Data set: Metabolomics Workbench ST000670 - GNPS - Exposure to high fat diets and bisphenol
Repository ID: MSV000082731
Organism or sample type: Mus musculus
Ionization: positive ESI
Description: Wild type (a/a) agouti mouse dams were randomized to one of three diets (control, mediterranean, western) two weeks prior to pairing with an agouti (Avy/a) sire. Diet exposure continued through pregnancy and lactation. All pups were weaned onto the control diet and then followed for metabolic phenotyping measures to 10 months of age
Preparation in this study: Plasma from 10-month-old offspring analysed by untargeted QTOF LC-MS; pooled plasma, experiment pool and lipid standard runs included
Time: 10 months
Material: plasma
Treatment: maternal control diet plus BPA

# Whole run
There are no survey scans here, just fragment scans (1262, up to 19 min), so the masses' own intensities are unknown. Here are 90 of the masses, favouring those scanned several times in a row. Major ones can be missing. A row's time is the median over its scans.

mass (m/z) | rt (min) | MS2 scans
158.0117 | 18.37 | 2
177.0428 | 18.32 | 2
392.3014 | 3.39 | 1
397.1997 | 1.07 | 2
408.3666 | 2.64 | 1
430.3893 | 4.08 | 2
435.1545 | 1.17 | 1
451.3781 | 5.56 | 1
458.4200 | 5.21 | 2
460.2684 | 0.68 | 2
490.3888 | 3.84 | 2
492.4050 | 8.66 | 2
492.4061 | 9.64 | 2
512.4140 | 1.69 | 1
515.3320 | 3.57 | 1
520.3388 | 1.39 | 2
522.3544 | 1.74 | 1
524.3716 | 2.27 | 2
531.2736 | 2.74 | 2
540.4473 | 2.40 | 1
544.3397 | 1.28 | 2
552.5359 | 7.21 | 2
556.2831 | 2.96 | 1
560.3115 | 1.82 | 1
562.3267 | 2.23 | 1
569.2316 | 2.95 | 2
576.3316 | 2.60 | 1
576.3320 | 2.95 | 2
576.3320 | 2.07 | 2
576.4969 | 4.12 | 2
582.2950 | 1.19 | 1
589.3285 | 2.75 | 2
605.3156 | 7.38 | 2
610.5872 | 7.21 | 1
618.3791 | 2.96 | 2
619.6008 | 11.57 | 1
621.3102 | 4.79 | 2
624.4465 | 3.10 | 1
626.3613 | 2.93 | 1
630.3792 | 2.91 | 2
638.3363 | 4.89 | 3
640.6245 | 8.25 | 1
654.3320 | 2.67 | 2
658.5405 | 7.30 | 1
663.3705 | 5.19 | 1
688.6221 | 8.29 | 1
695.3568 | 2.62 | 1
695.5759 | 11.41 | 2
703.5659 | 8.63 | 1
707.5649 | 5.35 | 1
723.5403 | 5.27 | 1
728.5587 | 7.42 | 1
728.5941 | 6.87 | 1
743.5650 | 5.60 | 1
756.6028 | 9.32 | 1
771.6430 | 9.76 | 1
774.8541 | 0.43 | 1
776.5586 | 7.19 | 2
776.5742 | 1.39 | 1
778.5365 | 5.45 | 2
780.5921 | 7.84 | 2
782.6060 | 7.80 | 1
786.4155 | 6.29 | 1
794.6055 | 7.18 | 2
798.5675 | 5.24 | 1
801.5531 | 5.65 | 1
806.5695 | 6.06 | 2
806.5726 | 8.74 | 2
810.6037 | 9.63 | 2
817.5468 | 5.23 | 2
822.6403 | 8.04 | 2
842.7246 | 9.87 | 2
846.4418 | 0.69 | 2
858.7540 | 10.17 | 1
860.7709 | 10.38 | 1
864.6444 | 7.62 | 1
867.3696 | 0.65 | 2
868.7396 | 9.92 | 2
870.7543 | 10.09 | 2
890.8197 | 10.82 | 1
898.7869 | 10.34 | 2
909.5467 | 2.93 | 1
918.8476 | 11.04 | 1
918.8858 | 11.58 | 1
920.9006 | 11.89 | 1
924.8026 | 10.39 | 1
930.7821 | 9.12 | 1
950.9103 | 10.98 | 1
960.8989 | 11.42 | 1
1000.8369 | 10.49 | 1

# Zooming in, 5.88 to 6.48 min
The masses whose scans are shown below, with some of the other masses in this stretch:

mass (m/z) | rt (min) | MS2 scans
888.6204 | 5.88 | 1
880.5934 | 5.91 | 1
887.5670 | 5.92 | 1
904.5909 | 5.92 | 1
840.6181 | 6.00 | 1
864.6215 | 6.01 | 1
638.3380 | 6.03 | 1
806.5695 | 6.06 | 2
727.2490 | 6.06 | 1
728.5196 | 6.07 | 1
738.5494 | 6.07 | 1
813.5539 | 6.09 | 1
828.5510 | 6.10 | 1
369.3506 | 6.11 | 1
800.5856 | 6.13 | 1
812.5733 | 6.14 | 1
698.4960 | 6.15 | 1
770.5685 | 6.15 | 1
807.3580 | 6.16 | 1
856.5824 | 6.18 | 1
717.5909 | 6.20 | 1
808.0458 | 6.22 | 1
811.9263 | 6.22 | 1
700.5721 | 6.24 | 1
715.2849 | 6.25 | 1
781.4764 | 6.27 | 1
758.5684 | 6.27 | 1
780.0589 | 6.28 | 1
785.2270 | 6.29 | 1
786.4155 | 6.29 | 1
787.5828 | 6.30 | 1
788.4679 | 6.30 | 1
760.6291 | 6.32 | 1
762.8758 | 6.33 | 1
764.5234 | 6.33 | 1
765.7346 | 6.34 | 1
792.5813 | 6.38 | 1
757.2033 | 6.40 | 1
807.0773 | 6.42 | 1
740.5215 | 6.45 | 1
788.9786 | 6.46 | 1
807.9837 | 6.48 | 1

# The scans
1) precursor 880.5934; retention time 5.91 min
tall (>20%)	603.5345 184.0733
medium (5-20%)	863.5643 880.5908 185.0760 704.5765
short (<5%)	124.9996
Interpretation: The ion is C45H87NO13P+. Estimated probability 1.00. Likely class: Glycerophospholipids.
Peaks: 880.5908 precursor | 863.5643 C45H84O13P+ | 704.5765 C43H79NO4P+ | 603.5345 C39H71O4+ | 184.0733 C5H15NO4P+

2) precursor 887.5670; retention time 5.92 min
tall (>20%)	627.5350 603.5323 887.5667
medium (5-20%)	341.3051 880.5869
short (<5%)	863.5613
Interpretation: Likely formula C47H83O13P ([M+H]+, ion C47H84O13P+). Estimated probability 0.87.
Peaks: 887.5667 precursor | 627.5350 C41H71O4+ | 603.5323 C39H71O4+ | 341.3051 C21H41O3+

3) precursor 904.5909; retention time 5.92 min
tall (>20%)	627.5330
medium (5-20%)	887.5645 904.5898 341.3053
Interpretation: Elutes with scan 2, and the two masses fit one molecule, C47H83O13P, as [M+H]+ there and [M+NH4]+ here. So this ion is probably C47H87NO13P+.
Peaks: 904.5898 precursor | 887.5645 C47H84O13P+ | 627.5330 C41H71O4+ | 341.3053 C21H41O3+

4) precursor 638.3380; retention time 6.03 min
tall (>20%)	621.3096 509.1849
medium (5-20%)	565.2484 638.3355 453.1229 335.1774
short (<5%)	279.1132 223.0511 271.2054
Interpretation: Tentative composition C33H54NO7P2+. Estimated probability 0.59.
Peaks: 638.3355 precursor | 621.3096 C33H51O7P2+ | 565.2484 C29H43O7P2+ | 509.1849 C25H35O7P2+ | 453.1229 C21H27O7P2+
Candidates for C33H50O7P2 [M+NH4]+, with the chance of each: CC(C)(C)c1ccc(OP2OCC3(CO2)COP(=O)(Oc2ccc(C(C)(C)C)cc2C(C)(C)C)OC3)c(C(C)(C)C)c1, p=0.39 | none of these, p=0.61

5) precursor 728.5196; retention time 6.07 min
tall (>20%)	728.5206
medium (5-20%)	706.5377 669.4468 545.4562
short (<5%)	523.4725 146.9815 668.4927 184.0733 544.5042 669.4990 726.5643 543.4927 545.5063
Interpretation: Tentative composition C38H76NNaO8P+. This spectrum alone may not be enough to confirm it. Estimated probability 0.60.
Peaks: 728.5206 precursor | 669.4468 C35H67NaO8P+ | 545.5063 C33H70O3P+ | 543.4927 C33H68O3P+ | 146.9815 C2H5NaO4P+

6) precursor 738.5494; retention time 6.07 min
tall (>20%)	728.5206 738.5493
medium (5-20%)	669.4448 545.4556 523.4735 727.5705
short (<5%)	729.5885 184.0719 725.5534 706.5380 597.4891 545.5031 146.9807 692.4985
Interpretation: The ion is C40H77NNaO9+. This ion alone may not settle the call. Some main peaks are unassigned, so the spectrum may be mixed.

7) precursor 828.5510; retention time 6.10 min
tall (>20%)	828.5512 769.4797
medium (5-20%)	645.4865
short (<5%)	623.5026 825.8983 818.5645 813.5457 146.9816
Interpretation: Likely formula C46H80NO8P ([M+Na]+, ion C46H80NNaO8P+). Estimated probability 0.92. Likely class: Glycerophospholipids.
Peaks: 828.5512 precursor | 769.4797 C43H71NaO8P+

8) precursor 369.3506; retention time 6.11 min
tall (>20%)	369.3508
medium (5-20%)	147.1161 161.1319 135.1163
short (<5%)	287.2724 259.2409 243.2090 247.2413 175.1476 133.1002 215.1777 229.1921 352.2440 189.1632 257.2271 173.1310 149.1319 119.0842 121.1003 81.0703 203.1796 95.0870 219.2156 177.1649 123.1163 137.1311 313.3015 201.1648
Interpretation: The ion is C27H45+. Estimated probability 1.00. Likely class: Steroids and steroid derivatives.
Peaks: 369.3508 precursor | 287.2724 C21H35+ | 259.2409 C19H31+ | 257.2271 C19H29+ | 247.2413 C18H31+ | 243.2090 C18H27+ | 203.1796 C15H23+ | 201.1648 C15H21+ | 189.1632 C14H21+ | 177.1649 C13H21+ | 175.1476 C13H19+ | 161.1319 C12H17+ | 149.1319 C11H17+ | 147.1161 C11H15+ | 135.1163 C10H15+ | 133.1002 C10H13+ | 123.1163 C9H15+ | 121.1003 C9H13+ | 81.0703 C6H9+

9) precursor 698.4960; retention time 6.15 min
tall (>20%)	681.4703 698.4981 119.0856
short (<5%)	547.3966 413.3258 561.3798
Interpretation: Tentative composition C42H68NO7+. Estimated probability 0.58.
Peaks: 698.4981 precursor | 681.4703 C42H65O7+ | 119.0856 C9H11+
Candidates for C42H64O7 [M+NH4]+, with the chance of each: CCCCCCCCCCCCCCCCCC(=O)OCC(O)C1OC(c2ccc(C)c(C)c2)OC2COC(c3ccc(C)c(C)c3)OC21, p=0.14 | none of these, p=0.86

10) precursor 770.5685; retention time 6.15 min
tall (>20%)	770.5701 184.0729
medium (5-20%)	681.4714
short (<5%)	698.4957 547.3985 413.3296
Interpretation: Tentative composition C43H81NO8P+. Estimated probability 0.81. Likely class: Glycerophospholipids.
Peaks: 770.5701 precursor | 184.0729 C5H15NO4P+

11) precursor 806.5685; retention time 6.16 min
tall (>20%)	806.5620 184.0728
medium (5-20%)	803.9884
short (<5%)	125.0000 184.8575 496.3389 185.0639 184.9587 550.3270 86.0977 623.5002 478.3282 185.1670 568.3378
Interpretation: Elutes with scan 7, and the two masses fit one molecule, C46H80NO8P, as [M+Na]+ there and [M+H]+ here. Lipid: PC 38:6 (C46H80NO8P, [M+H]+).
Peaks: 806.5620 precursor | 550.3270 C30H49NO6P+ | 184.0728 C5H15NO4P+ | 125.0000 C2H6O4P+ | 86.0977 C5H12N+

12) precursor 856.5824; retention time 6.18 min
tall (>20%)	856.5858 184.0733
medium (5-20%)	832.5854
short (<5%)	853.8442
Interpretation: Likely formula C50H82NO8P ([M+H]+, ion C50H83NO8P+). Estimated probability 0.81.
Peaks: 856.5858 precursor | 184.0733 C5H15NO4P+

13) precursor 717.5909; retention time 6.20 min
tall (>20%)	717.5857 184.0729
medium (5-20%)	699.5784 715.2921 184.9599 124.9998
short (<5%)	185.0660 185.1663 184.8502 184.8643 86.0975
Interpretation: Fragments are those of a sphingomyelin. Mass fits SM 35:1;O2, C40H81N2O6P, as [M+H]+. Sum composition; the individual chains are not resolved.
Peaks: 717.5857 precursor | 699.5784 C40H80N2O5P+ | 184.0729 C5H15NO4P+ | 124.9998 C2H6O4P+

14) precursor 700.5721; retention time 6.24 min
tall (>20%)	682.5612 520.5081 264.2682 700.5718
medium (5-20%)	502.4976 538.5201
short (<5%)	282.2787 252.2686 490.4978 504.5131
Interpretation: [M+H]+ of HexCer 18:1;O2/16:0, C40H77NO8 (rule-based lipid annotation).
Peaks: 700.5718 precursor | 682.5612 C40H76NO7+ | 538.5201 C34H68NO3+ | 520.5081 C34H66NO2+ | 502.4976 C34H64NO+ | 282.2787 C18H36NO+ | 264.2682 C18H34N+

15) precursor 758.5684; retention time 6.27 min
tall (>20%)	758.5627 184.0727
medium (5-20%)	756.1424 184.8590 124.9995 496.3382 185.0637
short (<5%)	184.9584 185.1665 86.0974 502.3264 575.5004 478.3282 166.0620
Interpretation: Fragments are those of a phosphatidylcholine. Mass fits PC 34:2, C42H80NO8P, as [M+H]+.
Peaks: 758.5627 precursor | 575.5004 C37H67O4+ | 502.3264 C26H49NO6P+ | 496.3382 C24H51NO7P+ | 184.0727 C5H15NO4P+ | 124.9995 C2H6O4P+ | 86.0974 C5H12N+

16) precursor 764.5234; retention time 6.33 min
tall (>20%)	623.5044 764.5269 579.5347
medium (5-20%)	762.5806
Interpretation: Fragments are those of a phosphatidylethanolamine. Mass fits PE 38:6, C43H74NO8P, as [M+H]+.
Peaks: 764.5269 precursor | 623.5044 C41H67O4+ | 579.5347 C37H71O4+

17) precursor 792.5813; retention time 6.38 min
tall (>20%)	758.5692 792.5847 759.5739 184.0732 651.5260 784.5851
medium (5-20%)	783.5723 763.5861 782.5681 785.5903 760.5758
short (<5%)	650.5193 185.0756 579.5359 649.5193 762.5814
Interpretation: Tentative composition C46H81NO7P+. What was isolated is the M+2 isotope of that ion.

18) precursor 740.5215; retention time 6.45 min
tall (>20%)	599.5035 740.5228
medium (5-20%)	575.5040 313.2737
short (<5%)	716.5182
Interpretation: The ion is C41H75NO8P+. Estimated probability 0.91. Likely class: Glycerophospholipids.
Peaks: 740.5228 precursor | 599.5035 C39H67O4+ | 575.5040 C37H67O4+ | 313.2737 C19H37O3+

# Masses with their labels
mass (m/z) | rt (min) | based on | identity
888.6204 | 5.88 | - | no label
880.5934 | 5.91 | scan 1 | C45H87NO13P+
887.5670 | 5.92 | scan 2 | probably C47H83O13P [M+H]+
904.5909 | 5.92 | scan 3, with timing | probably [M+NH4]+ of the molecule that gives 887.5670 (C47H83O13P)
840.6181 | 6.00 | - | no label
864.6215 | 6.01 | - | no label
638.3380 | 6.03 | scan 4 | tentatively C33H54NO7P2+
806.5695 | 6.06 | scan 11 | PC 38:6, C46H80NO8P [M+H]+
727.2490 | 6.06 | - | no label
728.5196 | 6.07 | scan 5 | tentatively C38H76NNaO8P+
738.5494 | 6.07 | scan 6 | probably C40H77NNaO9+ (the spectrum may be mixed)
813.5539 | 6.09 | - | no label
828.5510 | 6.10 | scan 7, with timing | probably [M+Na]+ of the molecule that gives 806.5695 (PC 38:6)
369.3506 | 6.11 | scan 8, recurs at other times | C27H45+ (perhaps background, or a peak's tail)
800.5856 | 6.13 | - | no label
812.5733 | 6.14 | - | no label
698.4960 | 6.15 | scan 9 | tentatively C42H68NO7+
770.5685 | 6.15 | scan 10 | tentatively C43H81NO8P+
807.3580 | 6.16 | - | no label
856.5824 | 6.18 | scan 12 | probably C50H82NO8P [M+H]+
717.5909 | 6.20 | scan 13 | SM 35:1;O2, C40H81N2O6P [M+H]+
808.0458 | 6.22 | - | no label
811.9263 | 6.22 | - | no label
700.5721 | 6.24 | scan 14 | HexCer 18:1;O2/16:0, C40H77NO8 [M+H]+
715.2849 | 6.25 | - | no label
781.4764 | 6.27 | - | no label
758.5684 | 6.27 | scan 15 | PC 34:2, C42H80NO8P [M+H]+
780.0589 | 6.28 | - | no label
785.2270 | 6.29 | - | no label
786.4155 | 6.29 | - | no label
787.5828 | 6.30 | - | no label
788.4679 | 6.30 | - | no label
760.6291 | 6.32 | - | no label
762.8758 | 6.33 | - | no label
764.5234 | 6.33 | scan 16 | PE 38:6, C43H74NO8P [M+H]+
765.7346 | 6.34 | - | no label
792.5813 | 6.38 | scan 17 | perhaps an isotope peak of C46H81NO7P+
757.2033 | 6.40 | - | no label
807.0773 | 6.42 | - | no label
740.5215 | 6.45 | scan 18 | C41H75NO8P+
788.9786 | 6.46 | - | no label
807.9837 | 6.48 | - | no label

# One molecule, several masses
- At 5.92 min, 2 masses probably come from one molecule, C47H83O13P: 887.5670 [M+H]+ and 904.5909 [M+NH4]+.
- At 6.06 min, 2 masses probably come from one molecule, PC 38:6 (C46H80NO8P): 806.5695 [M+H]+ and 828.5510 [M+Na]+.